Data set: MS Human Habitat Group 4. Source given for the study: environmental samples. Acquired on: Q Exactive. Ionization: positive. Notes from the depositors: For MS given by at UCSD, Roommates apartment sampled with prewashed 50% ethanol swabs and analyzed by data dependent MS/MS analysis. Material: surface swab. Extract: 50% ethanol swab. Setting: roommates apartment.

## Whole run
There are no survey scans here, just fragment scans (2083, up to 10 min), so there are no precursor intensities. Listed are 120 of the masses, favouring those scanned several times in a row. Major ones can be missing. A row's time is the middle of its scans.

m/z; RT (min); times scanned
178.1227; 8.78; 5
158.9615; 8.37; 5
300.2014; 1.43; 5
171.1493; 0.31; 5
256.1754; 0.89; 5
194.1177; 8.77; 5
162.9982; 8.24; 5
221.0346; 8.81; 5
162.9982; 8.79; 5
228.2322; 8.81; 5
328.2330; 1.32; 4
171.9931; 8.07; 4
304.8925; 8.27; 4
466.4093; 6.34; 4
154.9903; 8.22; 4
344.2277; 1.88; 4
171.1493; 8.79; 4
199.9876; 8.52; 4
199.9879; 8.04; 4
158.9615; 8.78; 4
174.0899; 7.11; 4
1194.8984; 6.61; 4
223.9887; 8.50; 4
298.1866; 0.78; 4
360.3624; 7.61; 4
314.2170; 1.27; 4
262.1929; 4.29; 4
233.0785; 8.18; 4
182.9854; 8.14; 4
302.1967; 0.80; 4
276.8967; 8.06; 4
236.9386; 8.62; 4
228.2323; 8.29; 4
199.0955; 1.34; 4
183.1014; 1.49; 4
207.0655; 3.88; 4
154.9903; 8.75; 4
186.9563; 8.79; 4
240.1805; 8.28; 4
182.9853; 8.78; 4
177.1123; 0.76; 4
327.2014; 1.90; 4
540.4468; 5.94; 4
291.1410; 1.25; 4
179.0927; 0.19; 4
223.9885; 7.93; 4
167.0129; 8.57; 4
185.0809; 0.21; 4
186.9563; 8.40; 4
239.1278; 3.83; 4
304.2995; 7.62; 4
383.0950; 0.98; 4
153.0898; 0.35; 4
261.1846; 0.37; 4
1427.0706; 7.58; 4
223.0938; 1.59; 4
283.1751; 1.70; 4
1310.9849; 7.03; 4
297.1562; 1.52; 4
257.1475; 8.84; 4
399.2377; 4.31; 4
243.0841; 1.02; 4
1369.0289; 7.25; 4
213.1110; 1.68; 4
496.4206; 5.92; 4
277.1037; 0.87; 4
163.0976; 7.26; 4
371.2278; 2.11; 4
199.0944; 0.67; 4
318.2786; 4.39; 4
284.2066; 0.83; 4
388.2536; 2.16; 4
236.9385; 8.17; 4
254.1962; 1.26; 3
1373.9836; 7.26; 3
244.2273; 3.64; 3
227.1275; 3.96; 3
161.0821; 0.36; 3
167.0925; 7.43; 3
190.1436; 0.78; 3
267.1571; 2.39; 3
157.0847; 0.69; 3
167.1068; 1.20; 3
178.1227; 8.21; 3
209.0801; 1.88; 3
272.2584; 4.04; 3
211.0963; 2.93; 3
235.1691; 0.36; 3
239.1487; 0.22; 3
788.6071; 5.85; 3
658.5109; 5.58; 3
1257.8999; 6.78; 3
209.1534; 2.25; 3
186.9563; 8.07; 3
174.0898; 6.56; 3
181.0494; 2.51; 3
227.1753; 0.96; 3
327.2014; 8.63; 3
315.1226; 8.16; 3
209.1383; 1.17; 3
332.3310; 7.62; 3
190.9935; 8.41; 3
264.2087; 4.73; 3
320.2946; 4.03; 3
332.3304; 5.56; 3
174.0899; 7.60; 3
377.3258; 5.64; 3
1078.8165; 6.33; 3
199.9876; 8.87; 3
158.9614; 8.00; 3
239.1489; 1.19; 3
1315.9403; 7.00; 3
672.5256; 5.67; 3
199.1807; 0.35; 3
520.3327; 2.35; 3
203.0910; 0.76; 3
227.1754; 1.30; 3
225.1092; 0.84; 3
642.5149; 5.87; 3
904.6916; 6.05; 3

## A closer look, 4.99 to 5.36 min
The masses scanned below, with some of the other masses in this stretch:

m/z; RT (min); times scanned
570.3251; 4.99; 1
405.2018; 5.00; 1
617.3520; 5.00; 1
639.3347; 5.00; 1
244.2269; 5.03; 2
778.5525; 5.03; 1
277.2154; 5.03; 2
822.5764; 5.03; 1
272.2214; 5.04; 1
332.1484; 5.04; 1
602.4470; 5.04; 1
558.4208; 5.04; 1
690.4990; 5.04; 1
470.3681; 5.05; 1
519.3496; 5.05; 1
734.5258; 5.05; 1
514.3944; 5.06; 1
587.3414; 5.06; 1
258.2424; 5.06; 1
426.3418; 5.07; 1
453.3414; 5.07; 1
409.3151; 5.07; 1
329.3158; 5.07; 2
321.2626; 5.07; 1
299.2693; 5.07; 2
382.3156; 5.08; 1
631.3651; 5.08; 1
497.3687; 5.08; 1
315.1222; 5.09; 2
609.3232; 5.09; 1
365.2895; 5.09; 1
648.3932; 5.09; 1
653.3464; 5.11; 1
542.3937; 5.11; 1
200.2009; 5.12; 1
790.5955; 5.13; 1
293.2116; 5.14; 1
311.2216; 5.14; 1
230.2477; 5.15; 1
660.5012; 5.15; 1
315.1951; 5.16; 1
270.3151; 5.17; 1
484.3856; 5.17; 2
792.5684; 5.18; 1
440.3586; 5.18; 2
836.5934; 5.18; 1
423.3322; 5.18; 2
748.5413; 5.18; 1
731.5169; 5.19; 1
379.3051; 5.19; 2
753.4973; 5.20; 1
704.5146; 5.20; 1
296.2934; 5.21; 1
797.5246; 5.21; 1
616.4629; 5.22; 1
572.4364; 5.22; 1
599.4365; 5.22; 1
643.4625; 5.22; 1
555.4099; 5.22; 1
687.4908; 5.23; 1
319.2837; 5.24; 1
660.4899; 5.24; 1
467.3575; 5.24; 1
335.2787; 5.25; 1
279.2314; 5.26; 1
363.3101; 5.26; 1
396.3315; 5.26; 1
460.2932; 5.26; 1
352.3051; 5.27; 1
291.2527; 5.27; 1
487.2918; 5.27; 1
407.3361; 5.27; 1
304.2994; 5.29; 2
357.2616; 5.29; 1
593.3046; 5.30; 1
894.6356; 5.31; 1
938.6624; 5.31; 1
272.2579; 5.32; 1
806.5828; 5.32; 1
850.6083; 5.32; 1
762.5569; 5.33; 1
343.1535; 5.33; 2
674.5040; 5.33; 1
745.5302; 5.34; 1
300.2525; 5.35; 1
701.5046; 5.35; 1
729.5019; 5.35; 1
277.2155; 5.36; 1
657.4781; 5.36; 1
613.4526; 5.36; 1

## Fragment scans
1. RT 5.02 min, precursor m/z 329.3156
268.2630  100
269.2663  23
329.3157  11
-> [M+H]+ of C19H40N2O2; a weak lead is N,N-dimethyl-3-(tetradecanoylamino)propan-1-amine oxide, CCCCCCCCCCCCCC(=O)NCCC[N+](C)(C)[O-] or something close to it. Likely class: Fatty Acyls.
Candidates for C19H40N2O2 [M+H]+, with the chance of each: 0.48 N,N-dimethyl-3-(tetradecanoylamino)propan-1-amine oxide, CCCCCCCCCCCCCC(=O)NCCC[N+](C)(C)[O-]; 0.52 other
Assigned peaks: 268.2630 C17H34NO+ loss of C2H7NO; 329.3157 C19H41N2O2+ precursor

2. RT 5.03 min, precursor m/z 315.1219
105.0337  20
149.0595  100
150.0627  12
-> [M+H]+ of C18H18O5; probably Diethylene glycol dibenzoate, O=C(OCCOCCOC(=O)c1ccccc1)c1ccccc1 or a near isomer.
Candidates for C18H18O5 [M+H]+, with the chance of each: 0.42 Diethylene glycol dibenzoate, O=C(OCCOCCOC(=O)c1ccccc1)c1ccccc1; 0.58 other
Assigned peaks: 105.0337 C7H5O+; 149.0595 C9H9O2+ loss of C9H10O3

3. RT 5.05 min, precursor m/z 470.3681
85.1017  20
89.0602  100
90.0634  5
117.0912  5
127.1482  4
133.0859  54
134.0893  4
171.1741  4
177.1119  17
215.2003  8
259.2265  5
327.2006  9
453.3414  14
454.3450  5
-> [M+NH4]+ of C23H48O8; best candidate, uncertain: CCCCCCCCCOCCOCCOCCOCCOCCOCCOCCO.
Candidates for C23H48O8 [M+NH4]+, with the chance of each: 0.62 CCCCCCCCCOCCOCCOCCOCCOCCOCCOCCO; 0.38 other
Assigned peaks: 85.1017 C6H13+; 89.0602 C4H9O2+; 117.0912 C6H13O2+; 127.1482 C9H19+; 171.1741 C11H23O+; 177.1119 C8H17O4+; 215.2003 C13H27O2+; 327.2006 C14H31O8+ loss of C9H21N; 453.3414 C23H49O8+ loss of NH3

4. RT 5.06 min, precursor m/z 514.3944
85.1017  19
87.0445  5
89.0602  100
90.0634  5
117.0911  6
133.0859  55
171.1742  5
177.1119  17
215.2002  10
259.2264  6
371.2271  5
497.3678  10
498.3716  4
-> [M+NH4]+ of C25H52O9; best candidate, uncertain: CCCCCCCCCOCCOCCOCCOCCOCCOCCOCCOCCO.
Candidates for C25H52O9 [M+NH4]+, with the chance of each: 0.65 CCCCCCCCCOCCOCCOCCOCCOCCOCCOCCOCCO; 0.35 other
Assigned peaks: 85.1017 C6H13+; 87.0445 C4H7O2+; 89.0602 C4H9O2+; 117.0911 C6H13O2+; 171.1742 C11H23O+; 177.1119 C8H17O4+; 215.2002 C13H27O2+; 259.2264 C15H31O3+; 371.2271 C16H35O9+ loss of C9H21N; 497.3678 C25H53O9+ loss of NH3

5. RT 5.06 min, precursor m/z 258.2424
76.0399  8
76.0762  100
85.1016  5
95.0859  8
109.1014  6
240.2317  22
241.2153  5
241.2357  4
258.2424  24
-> Neutral formula C15H31NO2 ([M+H]+); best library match Lauric isopropanolamide, SMILES CCCCCCCCCCCC(=O)NCC(C)O. Branching and double-bond position are not determined by this spectrum. Belongs to Lipids and lipid-like molecules / Fatty Acyls.
Assigned peaks: 76.0762 C3H10NO+ loss of C12H22O; 85.1016 C6H13+ loss of C9H19NO2; 95.0859 C7H11+; 109.1014 C8H13+; 240.2317 C15H30NO+ loss of H2O; 241.2153 C15H29O2+ loss of NH3; 258.2424 C15H32NO2+ precursor

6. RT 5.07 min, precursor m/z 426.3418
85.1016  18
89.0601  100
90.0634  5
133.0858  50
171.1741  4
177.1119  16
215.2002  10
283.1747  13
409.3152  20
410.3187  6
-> [M+NH4]+ of C21H44O7; best candidate, uncertain: CCCCCCCCCOCCOCCOCCOCCOCCOCCO.
Candidates for C21H44O7 [M+NH4]+, with the chance of each: 0.66 CCCCCCCCCOCCOCCOCCOCCOCCOCCO; 0.34 other
Assigned peaks: 85.1016 C6H13+; 89.0601 C4H9O2+; 171.1741 C11H23O+; 177.1119 C8H17O4+; 215.2002 C13H27O2+; 283.1747 C12H27O7+ loss of C9H21N; 409.3152 C21H45O7+ loss of NH3

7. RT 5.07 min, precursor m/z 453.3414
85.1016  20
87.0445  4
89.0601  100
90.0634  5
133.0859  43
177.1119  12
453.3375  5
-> Comes out with scan 3, and the two masses fit one molecule, C23H48O8, as [M+NH4]+ there and [M+H]+ here. That would make the ion C23H49O8+.
Assigned peaks: 85.1016 C6H13+; 87.0445 C4H7O2+; 89.0601 C4H9O2+; 177.1119 C8H17O4+; 453.3375 C23H49O8+ precursor

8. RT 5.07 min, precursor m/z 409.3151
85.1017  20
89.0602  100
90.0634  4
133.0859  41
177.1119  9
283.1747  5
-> Appears at about the same time as scan 6, and together they fit one molecule, C21H44O7, as [M+NH4]+ there and [M+H]+ here. So this ion is probably C21H45O7+.
Candidates for C21H44O7 [M+H]+, with the chance of each: 0.49 CCCCCCCCCOCCOCCOCCOCCOCCOCCO; 0.51 other
Assigned peaks: 85.1017 C6H13+; 89.0602 C4H9O2+; 177.1119 C8H17O4+; 283.1747 C12H27O7+ loss of C9H18

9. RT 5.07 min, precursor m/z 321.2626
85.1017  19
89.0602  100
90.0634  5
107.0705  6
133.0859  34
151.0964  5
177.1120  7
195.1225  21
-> C17H37O5+; most likely C17H36O5 as [M+H]+. No structure assigned. Likely class: Organooxygen compounds.
Candidates for C17H36O5 [M+H]+, with the chance of each: 0.49 2-[2-[2-(2-nonoxyethoxy)ethoxy]ethoxy]ethanol, CCCCCCCCCOCCOCCOCCOCCO; 0.04 2-[2-[2-[2-(7-methyloctoxy)ethoxy]ethoxy]ethoxy]ethanol, CC(C)CCCCCCOCCOCCOCCOCCO; 0.04 2-[2-[2-[2-(2-methyloctoxy)ethoxy]ethoxy]ethoxy]ethanol, CCCCCCC(C)COCCOCCOCCOCCO; 0.04 2-[2-[2-[2-(3-methyloctoxy)ethoxy]ethoxy]ethoxy]ethanol, CCCCCC(C)CCOCCOCCOCCOCCO; 0.03 2-[2-[2-[2-(6-methyloctoxy)ethoxy]ethoxy]ethoxy]ethanol, CCC(C)CCCCCOCCOCCOCCOCCO; 0.36 other
Assigned peaks: 85.1017 C6H13+; 107.0705 C4H11O3+; 151.0964 C6H15O4+ loss of C11H22O; 195.1225 C8H19O5+ loss of C9H18

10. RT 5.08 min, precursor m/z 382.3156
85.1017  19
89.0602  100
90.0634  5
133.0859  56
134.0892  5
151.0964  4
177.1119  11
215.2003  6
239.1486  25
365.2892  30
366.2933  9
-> C19H44NO6+; most likely C19H40O6 as [M+NH4]+. No structure assigned.
Assigned peaks: 85.1017 C6H13+; 89.0602 C4H9O2+; 151.0964 C6H15O4+; 177.1119 C8H17O4+; 239.1486 C10H23O6+ loss of C9H21N; 365.2892 C19H41O6+ loss of NH3

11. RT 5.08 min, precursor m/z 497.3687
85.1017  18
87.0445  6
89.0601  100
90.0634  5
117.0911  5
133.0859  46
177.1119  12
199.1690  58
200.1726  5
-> Appears at about the same time as scan 4, and the two masses fit one molecule, C25H52O9, as [M+NH4]+ there and [M+H]+ here. That would make the ion C25H53O9+.
Assigned peaks: 85.1017 C6H13+; 87.0445 C4H7O2+; 89.0601 C4H9O2+; 117.0911 C6H13O2+; 177.1119 C8H17O4+; 199.1690 C12H23O2+

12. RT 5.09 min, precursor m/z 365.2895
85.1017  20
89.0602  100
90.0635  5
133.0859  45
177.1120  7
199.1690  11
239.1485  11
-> Comes out with scan 10, and the two masses fit one molecule, C19H40O6, as [M+NH4]+ there and [M+H]+ here. So this ion is probably C19H41O6+.
Candidates for C19H40O6 [M+H]+, with the chance of each: 0.44 3,6,9,12,15-Pentaoxatetracosan-1-ol, CCCCCCCCCOCCOCCOCCOCCOCCO; 0.06 CCCCCC(C)CCOCCOCCOCCOCCOCCO; 0.04 CCCCCCC(C)COCCOCCOCCOCCOCCO; 0.04 CC(C)CCCCCCOCCOCCOCCOCCOCCO; 0.03 CCC(C)CCCCCOCCOCCOCCOCCOCCO; 0.39 other
Assigned peaks: 85.1017 C6H13+; 89.0602 C4H9O2+; 177.1120 C8H17O4+ loss of C11H24O2; 199.1690 C12H23O2+; 239.1485 C10H23O6+ loss of C9H18

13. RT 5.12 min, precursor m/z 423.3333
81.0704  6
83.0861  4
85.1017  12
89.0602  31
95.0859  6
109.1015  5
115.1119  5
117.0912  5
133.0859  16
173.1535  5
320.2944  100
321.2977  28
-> Tentative composition C22H47O7+. Another ion of the same compound would help confirm this.

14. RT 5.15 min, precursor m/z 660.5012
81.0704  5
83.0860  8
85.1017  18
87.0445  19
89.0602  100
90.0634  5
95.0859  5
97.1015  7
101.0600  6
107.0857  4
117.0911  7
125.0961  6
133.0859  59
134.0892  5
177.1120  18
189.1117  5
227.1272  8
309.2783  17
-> Formula candidates: C36H70NO9+, score 0.20. By mass alone: 125.0961 C8H13O+, 117.0911 C6H13O2+, 101.0600 C5H9O2+, 97.1015 C7H13+, 95.0859 C7H11+, 89.0602 C4H9O2+, 87.0445 C4H7O2+, 85.1017 C6H13+, 83.0860 C6H11+.

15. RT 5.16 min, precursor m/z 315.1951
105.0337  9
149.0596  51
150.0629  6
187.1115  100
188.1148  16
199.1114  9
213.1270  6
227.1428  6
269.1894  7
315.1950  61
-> C20H26O3, [M+H]+: 1,4a-dimethyl-9-oxo-7-propan-2-yl-3,4,10,10a-tetrahydro-2H-phenanthrene-1-carboxylic acid or an isomer (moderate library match). CC(C)c1ccc2c(c1)C(=O)CC1C(C)(C(=O)O)CCCC21C. Compound class: Lipids and lipid-like molecules / Prenol lipids.
Assigned peaks: 187.1115 C13H15O+ loss of C7H12O2; 199.1114 C14H15O+ loss of C6H12O2; 213.1270 C15H17O+ loss of C5H10O2; 227.1428 C16H19O+ loss of C4H8O2; 269.1894 C19H25O+ loss of CH2O2; 315.1950 C20H27O3+ precursor

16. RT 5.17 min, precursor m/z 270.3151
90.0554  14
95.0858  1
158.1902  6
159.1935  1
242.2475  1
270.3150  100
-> Tentative composition C18H40N+.

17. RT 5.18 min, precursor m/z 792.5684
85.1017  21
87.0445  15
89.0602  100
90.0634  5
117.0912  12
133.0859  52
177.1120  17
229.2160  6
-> [M+NH4]+ of C38H78O15; a weak lead is CCCCCCCCCCOCCOCCOCCOCCOCCOCCOCCOCCOCCOCCOCCOCCOCCOCCO or something close to it. Likely class: Organooxygen compounds.
Assigned peaks: 85.1017 C6H13+; 87.0445 C4H7O2+; 89.0602 C4H9O2+; 117.0912 C6H13O2+; 177.1120 C8H17O4+; 229.2160 C14H29O2+

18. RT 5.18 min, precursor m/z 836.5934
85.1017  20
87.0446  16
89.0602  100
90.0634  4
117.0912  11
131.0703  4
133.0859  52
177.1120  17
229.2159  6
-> C40H86NO16+; most likely C40H82O16 as [M+NH4]+. No structure assigned. Likely class: Organooxygen compounds.
Candidates for C40H82O16 [M+NH4]+, with the chance of each: 0.43 CCCCCCCCCCOCCOCCOCCOCCOCCOCCOCCOCCOCCOCCOCCOCCOCCOCCOCCO; 0.57 other
Assigned peaks: 85.1017 C6H13+; 87.0446 C4H7O2+; 89.0602 C4H9O2+; 117.0912 C6H13O2+; 131.0703 C6H11O3+; 177.1120 C8H17O4+; 229.2159 C14H29O2+

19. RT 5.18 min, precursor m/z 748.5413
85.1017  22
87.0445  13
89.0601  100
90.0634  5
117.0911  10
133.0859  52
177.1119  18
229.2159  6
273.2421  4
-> [M+NH4]+ of C36H74O14; a weak lead is CCCCCCCCCCOCCOCCOCCOCCOCCOCCOCCOCCOCCOCCOCCOCCOCCO or something close to it. Likely class: Organooxygen compounds.
Assigned peaks: 85.1017 C6H13+; 87.0445 C4H7O2+; 89.0601 C4H9O2+; 117.0911 C6H13O2+; 177.1119 C8H17O4+; 229.2159 C14H29O2+; 273.2421 C16H33O3+

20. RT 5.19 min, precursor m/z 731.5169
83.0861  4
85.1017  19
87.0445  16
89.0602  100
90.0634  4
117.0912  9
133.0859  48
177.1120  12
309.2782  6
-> Appears at about the same time as scan 19, and the two masses fit one molecule, C36H74O14, as [M+NH4]+ there and [M+H]+ here. The ion is then C36H75O14+.
Assigned peaks: 83.0861 C6H11+; 85.1017 C6H13+; 87.0445 C4H7O2+; 89.0602 C4H9O2+; 117.0912 C6H13O2+; 177.1120 C8H17O4+; 309.2782 C20H37O2+

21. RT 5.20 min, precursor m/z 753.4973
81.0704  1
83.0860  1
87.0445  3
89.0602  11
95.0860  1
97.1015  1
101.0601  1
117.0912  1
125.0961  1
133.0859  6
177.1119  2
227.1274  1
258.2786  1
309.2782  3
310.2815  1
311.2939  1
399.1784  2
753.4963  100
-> Elutes with scan 19, and together they fit one molecule, C36H74O14, as [M+NH4]+ there and [M+Na]+ here. [M+Na]+ of C36H74O14; a weak lead is CCCCCCCCCCOCCOCCOCCOCCOCCOCCOCCOCCOCCOCCOCCOCCOCCO or something close to it. Likely class: Organooxygen compounds. Another ion of the same compound would help confirm this.
Assigned peaks: 81.0704 C6H9+; 83.0860 C6H11+; 87.0445 C4H7O2+; 89.0602 C4H9O2+; 95.0860 C7H11+; 97.1015 C7H13+; 101.0601 C5H9O2+; 117.0912 C6H13O2+; 125.0961 C8H13O+; 177.1119 C8H17O4+; 227.1274 C12H19O4+; 309.2782 C20H37O2+; 311.2939 C20H39O2+; 753.4963 C36H74NaO14+ precursor

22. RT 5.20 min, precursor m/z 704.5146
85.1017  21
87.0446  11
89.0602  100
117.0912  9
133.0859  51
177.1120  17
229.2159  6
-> [M+NH4]+ of C34H70O13; a weak lead is CCCCCCCCCCOCCOCCOCCOCCOCCOCCOCCOCCOCCOCCOCCOCCO or something close to it. Likely class: Organooxygen compounds.
Assigned peaks: 85.1017 C6H13+; 87.0446 C4H7O2+; 89.0602 C4H9O2+; 117.0912 C6H13O2+; 177.1120 C8H17O4+; 229.2159 C14H29O2+

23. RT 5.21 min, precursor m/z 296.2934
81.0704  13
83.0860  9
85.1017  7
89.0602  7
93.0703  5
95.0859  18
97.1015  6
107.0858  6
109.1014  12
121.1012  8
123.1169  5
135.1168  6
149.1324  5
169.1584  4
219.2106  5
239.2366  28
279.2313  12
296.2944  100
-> By mass alone: 123.1169 C9H15+, 109.1014 C8H13+, 97.1015 C7H13+, 95.0859 C7H11+, 93.0703 C7H9+, 89.0602 C4H9O2+, 85.1017 C6H13+, 83.0860 C6H11+, 81.0704 C6H9+.

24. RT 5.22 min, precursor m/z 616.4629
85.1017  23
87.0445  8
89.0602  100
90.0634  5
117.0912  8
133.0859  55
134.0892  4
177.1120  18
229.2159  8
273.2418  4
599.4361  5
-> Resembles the [M+NH4]+ spectrum of Polidocanol (CCCCCCCCCCCCOCCOCCOCCOCCOCCOCCOCCOCCOCCO, m/z 600.4681); the precursor differs by +O. Likely C30H62O11, observed as [M+NH4]+. Most simply an extra oxygen (hydroxylated or oxidized form), position undetermined. The scaffold is a hypothesis.
Assigned peaks: 85.1017 C6H13+; 87.0445 C4H7O2+; 89.0602 C4H9O2+; 117.0912 C6H13O2+; 177.1120 C8H17O4+; 229.2159 C14H29O2+; 273.2418 C16H33O3+; 599.4361 C30H63O11+ loss of NH3

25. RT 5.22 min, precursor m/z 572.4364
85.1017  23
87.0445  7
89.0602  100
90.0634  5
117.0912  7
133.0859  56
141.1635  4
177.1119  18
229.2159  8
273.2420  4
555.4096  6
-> [M+NH4]+ of C28H58O10; a weak lead is CCCCCCCCCCOCCOCCOCCOCCOCCOCCOCCOCCOCCO or something close to it. Likely class: Organooxygen compounds.
Assigned peaks: 85.1017 C6H13+; 87.0445 C4H7O2+; 89.0602 C4H9O2+; 117.0912 C6H13O2+; 141.1635 C10H21+; 177.1119 C8H17O4+; 229.2159 C14H29O2+; 273.2420 C16H33O3+; 555.4096 C28H59O10+ loss of NH3

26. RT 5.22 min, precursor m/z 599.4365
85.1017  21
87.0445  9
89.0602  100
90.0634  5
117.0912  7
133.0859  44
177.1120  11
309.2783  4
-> Appears at about the same time as scan 24, and together they fit one molecule, C30H62O11, as [M+NH4]+ there and [M+H]+ here. [M+H]+ of C30H62O11; a weak lead is CCCCCCCCCCOCCOCCOCCOCCOCCOCCOCCOCCOCCOCCO or something close to it.
Assigned peaks: 85.1017 C6H13+; 87.0445 C4H7O2+; 89.0602 C4H9O2+; 117.0912 C6H13O2+; 177.1120 C8H17O4+; 309.2783 C20H37O2+

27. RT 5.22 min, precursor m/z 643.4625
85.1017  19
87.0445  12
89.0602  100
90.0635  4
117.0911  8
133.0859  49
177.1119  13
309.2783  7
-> The ion is C32H67O12+. Likely class: Organooxygen compounds.
Assigned peaks: 85.1017 C6H13+; 87.0445 C4H7O2+; 89.0602 C4H9O2+; 117.0911 C6H13O2+; 177.1119 C8H17O4+; 309.2783 C20H37O2+

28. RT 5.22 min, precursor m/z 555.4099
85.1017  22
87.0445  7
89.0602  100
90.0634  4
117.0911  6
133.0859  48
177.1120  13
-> Elutes with scan 25, and together they fit one molecule, C28H58O10, as [M+NH4]+ there and [M+H]+ here. So this ion is probably C28H59O10+.
Assigned peaks: 85.1017 C6H13+; 87.0445 C4H7O2+; 89.0602 C4H9O2+; 117.0911 C6H13O2+; 177.1120 C8H17O4+

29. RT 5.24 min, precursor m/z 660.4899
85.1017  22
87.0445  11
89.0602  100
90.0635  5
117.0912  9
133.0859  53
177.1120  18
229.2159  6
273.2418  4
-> [M+NH4]+ of C32H66O12; a weak lead is CCCCCCCCCCOCCOCCOCCOCCOCCOCCOCCOCCOCCOCCOCCO or something close to it. Likely class: Organooxygen compounds.
Assigned peaks: 85.1017 C6H13+; 87.0445 C4H7O2+; 89.0602 C4H9O2+; 117.0912 C6H13O2+; 177.1120 C8H17O4+; 229.2159 C14H29O2+; 273.2418 C16H33O3+

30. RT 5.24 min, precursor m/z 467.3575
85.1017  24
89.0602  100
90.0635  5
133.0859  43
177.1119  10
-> C24H51O8+; most likely C24H50O8 as [M+H]+. No structure assigned. Likely class: Organooxygen compounds.
Candidates for C24H50O8 [M+H]+, with the chance of each: 0.47 CCCCCCCCCCOCCOCCOCCOCCOCCOCCOCCO; 0.53 other
Assigned peaks: 85.1017 C6H13+; 89.0602 C4H9O2+; 177.1119 C8H17O4+

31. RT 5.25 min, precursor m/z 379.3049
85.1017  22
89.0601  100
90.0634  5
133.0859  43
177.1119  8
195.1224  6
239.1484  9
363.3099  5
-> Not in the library, but it fragments like Laureth-5 (CCCCCCCCCCCCOCCOCCOCCOCCOCCO) offset by -28.0313 = -C2H4. Ion C20H43O6+, neutral C20H42O6. Probably C2H4 fewer (chain two carbons shorter); the site is not known. Treat the relationship as a lead only.
Assigned peaks: 85.1017 C6H13+; 89.0601 C4H9O2+; 177.1119 C8H17O4+; 195.1224 C8H19O5+ loss of C12H24O; 239.1484 C10H23O6+ loss of C10H20

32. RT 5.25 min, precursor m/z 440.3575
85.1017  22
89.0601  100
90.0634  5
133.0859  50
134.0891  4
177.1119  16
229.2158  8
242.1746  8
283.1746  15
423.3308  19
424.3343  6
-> C22H50NO7+; most likely C22H46O7 as [M+NH4]+. No structure assigned.
Candidates for C22H46O7 [M+NH4]+, with the chance of each: 0.45 CCCCCCCCCCOCCOCCOCCOCCOCCOCCO; 0.06 CC(C)CCCCCCCOCCOCCOCCOCCOCCOCCO; 0.49 other
Assigned peaks: 85.1017 C6H13+; 89.0601 C4H9O2+; 177.1119 C8H17O4+; 229.2158 C14H29O2+; 242.1746 C13H24NO3+; 283.1746 C12H27O7+ loss of C10H23N; 423.3308 C22H47O7+ loss of NH3

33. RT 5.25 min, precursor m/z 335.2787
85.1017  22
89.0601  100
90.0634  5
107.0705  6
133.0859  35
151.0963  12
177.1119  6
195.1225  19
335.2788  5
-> The ion is C18H39O5+.
Assigned peaks: 85.1017 C6H13+; 107.0705 C4H11O3+; 151.0963 C6H15O4+ loss of C12H24O; 195.1225 C8H19O5+ loss of C10H20; 335.2788 C18H39O5+ precursor

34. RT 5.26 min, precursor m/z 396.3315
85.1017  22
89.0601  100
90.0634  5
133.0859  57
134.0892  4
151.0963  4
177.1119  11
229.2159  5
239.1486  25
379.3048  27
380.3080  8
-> [M+NH4]+ of C20H42O6; a weak lead is 2-[2-[2-[2-(2-decoxyethoxy)ethoxy]ethoxy]ethoxy]ethanol, CCCCCCCCCCOCCOCCOCCOCCOCCO or something close to it. Likely class: Organooxygen compounds.
Assigned peaks: 85.1017 C6H13+; 89.0601 C4H9O2+; 151.0963 C6H15O4+; 177.1119 C8H17O4+; 239.1486 C10H23O6+ loss of C10H23N; 379.3048 C20H43O6+ loss of NH3

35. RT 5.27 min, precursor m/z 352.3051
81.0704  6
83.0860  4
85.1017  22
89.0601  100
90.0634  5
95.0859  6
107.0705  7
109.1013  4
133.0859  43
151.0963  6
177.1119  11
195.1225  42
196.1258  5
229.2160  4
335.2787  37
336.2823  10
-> C18H42NO5+; most likely C18H38O5 as [M+NH4]+. No structure assigned. Likely class: Organooxygen compounds.
Candidates for C18H38O5 [M+NH4]+, with the chance of each: 0.37 2-[2-[2-(2-decoxyethoxy)ethoxy]ethoxy]ethanol, CCCCCCCCCCOCCOCCOCCOCCO; 0.05 2-[2-[2-[2-(8-methylnonoxy)ethoxy]ethoxy]ethoxy]ethanol, CC(C)CCCCCCCOCCOCCOCCOCCO; 0.58 other
Assigned peaks: 81.0704 C6H9+; 83.0860 C6H11+; 85.1017 C6H13+; 95.0859 C7H11+; 107.0705 C4H11O3+; 109.1013 C8H13+; 151.0963 C6H15O4+; 195.1225 C8H19O5+ loss of C10H23N; 335.2787 C18H39O5+ loss of NH3

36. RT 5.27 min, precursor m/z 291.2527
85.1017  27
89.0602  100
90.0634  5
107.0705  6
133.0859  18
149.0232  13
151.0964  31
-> C16H35O4+; most likely C16H34O4 as [M+H]+. No structure assigned. Likely class: Organooxygen compounds.
Assigned peaks: 85.1017 C6H13+; 107.0705 C4H11O3+ loss of C12H24O; 151.0964 C6H15O4+ loss of C10H20

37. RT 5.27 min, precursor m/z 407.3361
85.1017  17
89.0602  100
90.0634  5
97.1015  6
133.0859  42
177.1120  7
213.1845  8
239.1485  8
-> [M+H]+ of C22H46O6. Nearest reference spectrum Laureth-5, CCCCCCCCCCCCOCCOCCOCCOCCOCCO; the fit is partial, so an isomer is as likely. Branching and double-bond position are not determined by this spectrum.
Assigned peaks: 85.1017 C6H13+; 97.1015 C7H13+; 239.1485 C10H23O6+ loss of C12H24

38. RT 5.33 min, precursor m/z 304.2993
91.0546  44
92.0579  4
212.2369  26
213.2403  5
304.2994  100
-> Benzododecinium, CCCCCCCCCCCC[N+](C)(C)Cc1ccccc1 or a close isomer (C21H38N, [M]+). Likely class: Benzene and substituted derivatives.
Assigned peaks: 91.0546 C7H7+; 212.2369 C14H30N+ loss of C7H8; 304.2994 C21H38N+ precursor

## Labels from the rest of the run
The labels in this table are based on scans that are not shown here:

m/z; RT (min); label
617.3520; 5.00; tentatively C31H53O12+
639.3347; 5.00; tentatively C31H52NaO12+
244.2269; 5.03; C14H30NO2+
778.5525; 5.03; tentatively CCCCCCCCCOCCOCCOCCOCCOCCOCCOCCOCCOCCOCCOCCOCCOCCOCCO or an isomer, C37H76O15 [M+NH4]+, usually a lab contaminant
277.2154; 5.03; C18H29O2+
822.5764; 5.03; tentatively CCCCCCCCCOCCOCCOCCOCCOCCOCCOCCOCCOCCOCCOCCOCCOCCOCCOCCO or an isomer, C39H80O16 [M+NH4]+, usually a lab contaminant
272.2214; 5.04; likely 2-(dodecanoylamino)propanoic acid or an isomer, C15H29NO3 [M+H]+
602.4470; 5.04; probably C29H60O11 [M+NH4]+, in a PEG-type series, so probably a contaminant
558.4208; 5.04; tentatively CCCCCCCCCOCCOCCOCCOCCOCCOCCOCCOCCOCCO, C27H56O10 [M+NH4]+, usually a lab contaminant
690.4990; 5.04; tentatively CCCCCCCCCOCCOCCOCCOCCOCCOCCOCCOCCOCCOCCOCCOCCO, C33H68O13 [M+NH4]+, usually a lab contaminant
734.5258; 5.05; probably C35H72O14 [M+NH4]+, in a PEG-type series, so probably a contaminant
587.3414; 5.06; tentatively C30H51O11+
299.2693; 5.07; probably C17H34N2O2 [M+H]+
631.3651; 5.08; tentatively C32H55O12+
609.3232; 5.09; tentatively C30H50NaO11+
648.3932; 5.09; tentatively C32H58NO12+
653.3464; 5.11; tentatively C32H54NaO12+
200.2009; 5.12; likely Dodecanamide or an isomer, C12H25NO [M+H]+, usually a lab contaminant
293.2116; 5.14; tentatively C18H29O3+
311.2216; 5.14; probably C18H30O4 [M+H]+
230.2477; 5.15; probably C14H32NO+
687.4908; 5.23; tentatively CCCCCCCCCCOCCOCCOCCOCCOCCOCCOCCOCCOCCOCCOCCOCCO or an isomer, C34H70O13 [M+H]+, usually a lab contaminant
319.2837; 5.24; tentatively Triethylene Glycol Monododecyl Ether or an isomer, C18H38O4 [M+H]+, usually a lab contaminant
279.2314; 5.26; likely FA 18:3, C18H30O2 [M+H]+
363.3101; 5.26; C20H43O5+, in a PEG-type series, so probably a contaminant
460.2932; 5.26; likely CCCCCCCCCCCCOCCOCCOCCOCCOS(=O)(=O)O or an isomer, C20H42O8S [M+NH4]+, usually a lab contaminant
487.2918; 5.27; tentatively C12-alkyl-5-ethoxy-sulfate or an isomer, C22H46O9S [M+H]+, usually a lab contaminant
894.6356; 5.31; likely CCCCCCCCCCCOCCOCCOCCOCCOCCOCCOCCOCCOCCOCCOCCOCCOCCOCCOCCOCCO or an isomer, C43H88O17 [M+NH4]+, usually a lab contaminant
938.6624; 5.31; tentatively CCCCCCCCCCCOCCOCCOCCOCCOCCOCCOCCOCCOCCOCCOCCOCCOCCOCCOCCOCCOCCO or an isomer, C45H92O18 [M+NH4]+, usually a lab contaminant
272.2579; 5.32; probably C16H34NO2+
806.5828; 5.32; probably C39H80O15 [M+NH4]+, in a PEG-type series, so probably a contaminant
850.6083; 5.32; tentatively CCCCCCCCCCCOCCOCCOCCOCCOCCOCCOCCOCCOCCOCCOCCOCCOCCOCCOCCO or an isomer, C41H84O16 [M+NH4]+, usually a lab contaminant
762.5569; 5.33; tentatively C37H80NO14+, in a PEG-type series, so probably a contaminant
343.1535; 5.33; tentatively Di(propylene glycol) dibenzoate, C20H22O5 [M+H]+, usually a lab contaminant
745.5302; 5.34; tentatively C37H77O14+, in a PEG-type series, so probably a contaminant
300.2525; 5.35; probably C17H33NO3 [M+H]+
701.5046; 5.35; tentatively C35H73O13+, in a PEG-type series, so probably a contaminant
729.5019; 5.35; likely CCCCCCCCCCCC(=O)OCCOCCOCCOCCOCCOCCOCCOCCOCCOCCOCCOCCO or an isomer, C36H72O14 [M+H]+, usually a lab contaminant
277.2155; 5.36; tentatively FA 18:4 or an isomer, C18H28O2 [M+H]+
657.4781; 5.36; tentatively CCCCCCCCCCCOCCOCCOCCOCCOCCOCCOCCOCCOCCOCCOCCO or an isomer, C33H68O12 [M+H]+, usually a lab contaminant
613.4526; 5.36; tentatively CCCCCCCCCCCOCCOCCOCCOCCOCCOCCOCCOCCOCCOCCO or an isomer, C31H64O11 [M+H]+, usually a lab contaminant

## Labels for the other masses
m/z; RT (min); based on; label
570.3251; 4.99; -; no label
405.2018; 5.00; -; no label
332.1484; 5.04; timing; probably [M+NH4]+ of the molecule that gives 315.1222 (likely Diethylene glycol dibenzoate or an isomer), usually a lab contaminant
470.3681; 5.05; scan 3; tentatively CCCCCCCCCOCCOCCOCCOCCOCCOCCOCCO, C23H48O8 [M+NH4]+, usually a lab contaminant
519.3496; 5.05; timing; probably [M+Na]+ of the molecule that gives 514.3944 (tentatively CCCCCCCCCOCCOCCOCCOCCOCCOCCOCCOCCO), usually a lab contaminant
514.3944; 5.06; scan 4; tentatively CCCCCCCCCOCCOCCOCCOCCOCCOCCOCCOCCO, C25H52O9 [M+NH4]+, usually a lab contaminant
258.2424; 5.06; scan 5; putatively Lauric isopropanolamide or an isomer, C15H31NO2 [M+H]+
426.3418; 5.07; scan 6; tentatively CCCCCCCCCOCCOCCOCCOCCOCCOCCO, C21H44O7 [M+NH4]+, usually a lab contaminant
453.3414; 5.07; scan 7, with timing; probably [M+H]+ of the molecule that gives 470.3681 (tentatively CCCCCCCCCOCCOCCOCCOCCOCCOCCOCCO), usually a lab contaminant
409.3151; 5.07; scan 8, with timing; probably [M+H]+ of the molecule that gives 426.3418 (tentatively CCCCCCCCCOCCOCCOCCOCCOCCOCCO), usually a lab contaminant
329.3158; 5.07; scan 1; tentatively N,N-dimethyl-3-(tetradecanoylamino)propan-1-amine oxide or an isomer, C19H40N2O2 [M+H]+, usually a lab contaminant
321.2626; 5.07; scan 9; probably C17H36O5 [M+H]+, in a PEG-type series, so probably a contaminant
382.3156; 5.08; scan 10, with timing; probably [M+NH4]+ of the molecule that gives 365.2895 (C19H40O6), in a PEG-type series, so probably a contaminant
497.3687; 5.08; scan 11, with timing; probably [M+H]+ of the molecule that gives 514.3944 (tentatively CCCCCCCCCOCCOCCOCCOCCOCCOCCOCCOCCO), usually a lab contaminant
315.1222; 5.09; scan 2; likely Diethylene glycol dibenzoate or an isomer, C18H18O5 [M+H]+, usually a lab contaminant
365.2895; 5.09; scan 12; probably C19H40O6 [M+H]+, in a PEG-type series, so probably a contaminant
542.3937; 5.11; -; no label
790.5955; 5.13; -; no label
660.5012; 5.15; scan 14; no label
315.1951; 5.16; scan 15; tentatively 1,4a-dimethyl-9-oxo-7-propan-2-yl-3,4,10,10a-tetrahydro-2H-phenanthrene-1-carboxylic acid or an isomer, C20H26O3 [M+H]+
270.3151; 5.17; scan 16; tentatively C18H40N+
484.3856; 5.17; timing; probably [M+NH4]+ of the molecule that gives 467.3575 (C24H50O8), in a PEG-type series, so probably a contaminant
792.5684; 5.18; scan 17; tentatively CCCCCCCCCCOCCOCCOCCOCCOCCOCCOCCOCCOCCOCCOCCOCCOCCOCCO or an isomer, C38H78O15 [M+NH4]+, usually a lab contaminant
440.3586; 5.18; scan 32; probably C22H46O7 [M+NH4]+, in a PEG-type series, so probably a contaminant
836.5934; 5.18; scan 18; probably C40H82O16 [M+NH4]+, in a PEG-type series, so probably a contaminant
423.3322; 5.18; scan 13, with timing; probably [M+H]+ of the molecule that gives 440.3586 (C22H46O7), in a PEG-type series, so probably a contaminant
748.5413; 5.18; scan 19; tentatively CCCCCCCCCCOCCOCCOCCOCCOCCOCCOCCOCCOCCOCCOCCOCCOCCO or an isomer, C36H74O14 [M+NH4]+, usually a lab contaminant
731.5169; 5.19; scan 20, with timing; probably [M+H]+ of the molecule that gives 748.5413 (C36H74O14), usually a lab contaminant
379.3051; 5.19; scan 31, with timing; probably [M+H]+ of the molecule that gives 396.3315 (C20H42O6), usually a lab contaminant
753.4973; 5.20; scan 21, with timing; probably [M+Na]+ of the molecule that gives 748.5413 (C36H74O14), usually a lab contaminant
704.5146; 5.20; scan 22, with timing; probably [M+NH4]+ of the molecule that gives 687.4908 (C34H70O13), usually a lab contaminant
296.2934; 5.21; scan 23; no label
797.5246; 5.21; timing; probably [M+Na]+ of the molecule that gives 792.5684 (C38H78O15), usually a lab contaminant
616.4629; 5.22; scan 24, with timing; probably [M+NH4]+ of the molecule that gives 599.4365 (tentatively CCCCCCCCCCOCCOCCOCCOCCOCCOCCOCCOCCOCCOCCO or an isomer), usually a lab contaminant
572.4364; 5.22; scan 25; tentatively CCCCCCCCCCOCCOCCOCCOCCOCCOCCOCCOCCOCCO or an isomer, C28H58O10 [M+NH4]+, usually a lab contaminant
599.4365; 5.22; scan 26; tentatively CCCCCCCCCCOCCOCCOCCOCCOCCOCCOCCOCCOCCOCCO or an isomer, C30H62O11 [M+H]+, usually a lab contaminant
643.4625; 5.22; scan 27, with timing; probably [M+H]+ of the molecule that gives 660.4899 (tentatively CCCCCCCCCCOCCOCCOCCOCCOCCOCCOCCOCCOCCOCCOCCO or an isomer), usually a lab contaminant
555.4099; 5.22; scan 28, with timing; probably [M+H]+ of the molecule that gives 572.4364 (tentatively CCCCCCCCCCOCCOCCOCCOCCOCCOCCOCCOCCOCCO or an isomer), usually a lab contaminant
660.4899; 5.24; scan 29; tentatively CCCCCCCCCCOCCOCCOCCOCCOCCOCCOCCOCCOCCOCCOCCO or an isomer, C32H66O12 [M+NH4]+, usually a lab contaminant
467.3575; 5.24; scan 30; probably C24H50O8 [M+H]+, in a PEG-type series, so probably a contaminant
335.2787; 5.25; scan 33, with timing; probably [M+H]+ of the molecule that gives 352.3051 (C18H38O5), in a PEG-type series, so probably a contaminant
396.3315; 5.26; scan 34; tentatively 2-[2-[2-[2-(2-decoxyethoxy)ethoxy]ethoxy]ethoxy]ethanol or an isomer, C20H42O6 [M+NH4]+, usually a lab contaminant
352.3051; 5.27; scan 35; probably C18H38O5 [M+NH4]+, in a PEG-type series, so probably a contaminant
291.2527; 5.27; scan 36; probably C16H34O4 [M+H]+, in a PEG-type series, so probably a contaminant
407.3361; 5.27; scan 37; tentatively Laureth-5 or an isomer, C22H46O6 [M+H]+, usually a lab contaminant
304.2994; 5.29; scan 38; Benzododecinium or an isomer, C21H38N [M]+, usually a lab contaminant
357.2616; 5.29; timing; probably [M+Na]+ of the molecule that gives 352.3051 (C18H38O5), in a PEG-type series, so probably a contaminant
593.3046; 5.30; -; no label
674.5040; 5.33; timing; probably [M+NH4]+ of the molecule that gives 657.4781 (C33H68O12), usually a lab contaminant

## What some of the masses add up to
- At 5.05 min, 2 masses probably come from one molecule, tentatively CCCCCCCCCOCCOCCOCCOCCOCCOCCOCCO (C23H48O8), usually a lab contaminant: 470.3681 [M+NH4]+ and 453.3414 [M+H]+.
- At 5.06 min, 3 masses probably come from one molecule, tentatively CCCCCCCCCOCCOCCOCCOCCOCCOCCOCCOCCO (C25H52O9), usually a lab contaminant: 514.3944 [M+NH4]+, 497.3687 [M+H]+ and 519.3496 [M+Na]+.
- At 5.07 min, 2 masses probably come from one molecule, tentatively CCCCCCCCCOCCOCCOCCOCCOCCOCCO (C21H44O7), usually a lab contaminant: 426.3418 [M+NH4]+ and 409.3151 [M+H]+.
- At 5.09 min, 2 masses probably come from one molecule, likely Diethylene glycol dibenzoate or an isomer (C18H18O5), usually a lab contaminant: 315.1222 [M+H]+ and 332.1484 [M+NH4]+.
- At 5.09 min, 2 masses probably come from one molecule, C19H40O6, in a PEG-type series, so probably a contaminant: 365.2895 [M+H]+ and 382.3156 [M+NH4]+.
- At 5.18 min, 2 masses probably come from one molecule, tentatively CCCCCCCCCCOCCOCCOCCOCCOCCOCCOCCOCCOCCOCCOCCOCCOCCOCCO or an isomer (C38H78O15), usually a lab contaminant: 792.5684 [M+NH4]+ and 797.5246 [M+Na]+.
- At 5.18 min, 2 masses probably come from one molecule, C22H46O7, in a PEG-type series, so probably a contaminant: 440.3586 [M+NH4]+ and 423.3322 [M+H]+.
- At 5.18 min, 3 masses probably come from one molecule, tentatively CCCCCCCCCCOCCOCCOCCOCCOCCOCCOCCOCCOCCOCCOCCOCCOCCO or an isomer (C36H74O14), usually a lab contaminant: 748.5413 [M+NH4]+, 731.5169 [M+H]+ and 753.4973 [M+Na]+.
- At 5.22 min, 2 masses probably come from one molecule, tentatively CCCCCCCCCCOCCOCCOCCOCCOCCOCCOCCOCCOCCO or an isomer (C28H58O10), usually a lab contaminant: 572.4364 [M+NH4]+ and 555.4099 [M+H]+.
- At 5.22 min, 2 masses probably come from one molecule, tentatively CCCCCCCCCCOCCOCCOCCOCCOCCOCCOCCOCCOCCOCCO or an isomer (C30H62O11), usually a lab contaminant: 599.4365 [M+H]+ and 616.4629 [M+NH4]+.
- At 5.23 min, 2 masses probably come from one molecule, tentatively CCCCCCCCCCOCCOCCOCCOCCOCCOCCOCCOCCOCCOCCOCCOCCO or an isomer (C34H70O13), usually a lab contaminant: 687.4908 [M+H]+ and 704.5146 [M+NH4]+.
- At 5.24 min, 2 masses probably come from one molecule, tentatively CCCCCCCCCCOCCOCCOCCOCCOCCOCCOCCOCCOCCOCCOCCO or an isomer (C32H66O12), usually a lab contaminant: 660.4899 [M+NH4]+ and 643.4625 [M+H]+.
- At 5.24 min, 2 masses probably come from one molecule, C24H50O8, in a PEG-type series, so probably a contaminant: 467.3575 [M+H]+ and 484.3856 [M+NH4]+.
- At 5.26 min, 2 masses probably come from one molecule, tentatively 2-[2-[2-[2-(2-decoxyethoxy)ethoxy]ethoxy]ethoxy]ethanol or an isomer (C20H42O6), usually a lab contaminant: 396.3315 [M+NH4]+ and 379.3051 [M+H]+.
- At 5.27 min, 3 masses probably come from one molecule, C18H38O5, in a PEG-type series, so probably a contaminant: 352.3051 [M+NH4]+, 335.2787 [M+H]+ and 357.2616 [M+Na]+.
- At 5.36 min, 2 masses probably come from one molecule, tentatively CCCCCCCCCCCOCCOCCOCCOCCOCCOCCOCCOCCOCCOCCOCCO or an isomer (C33H68O12), usually a lab contaminant: 657.4781 [M+H]+ and 674.5040 [M+NH4]+.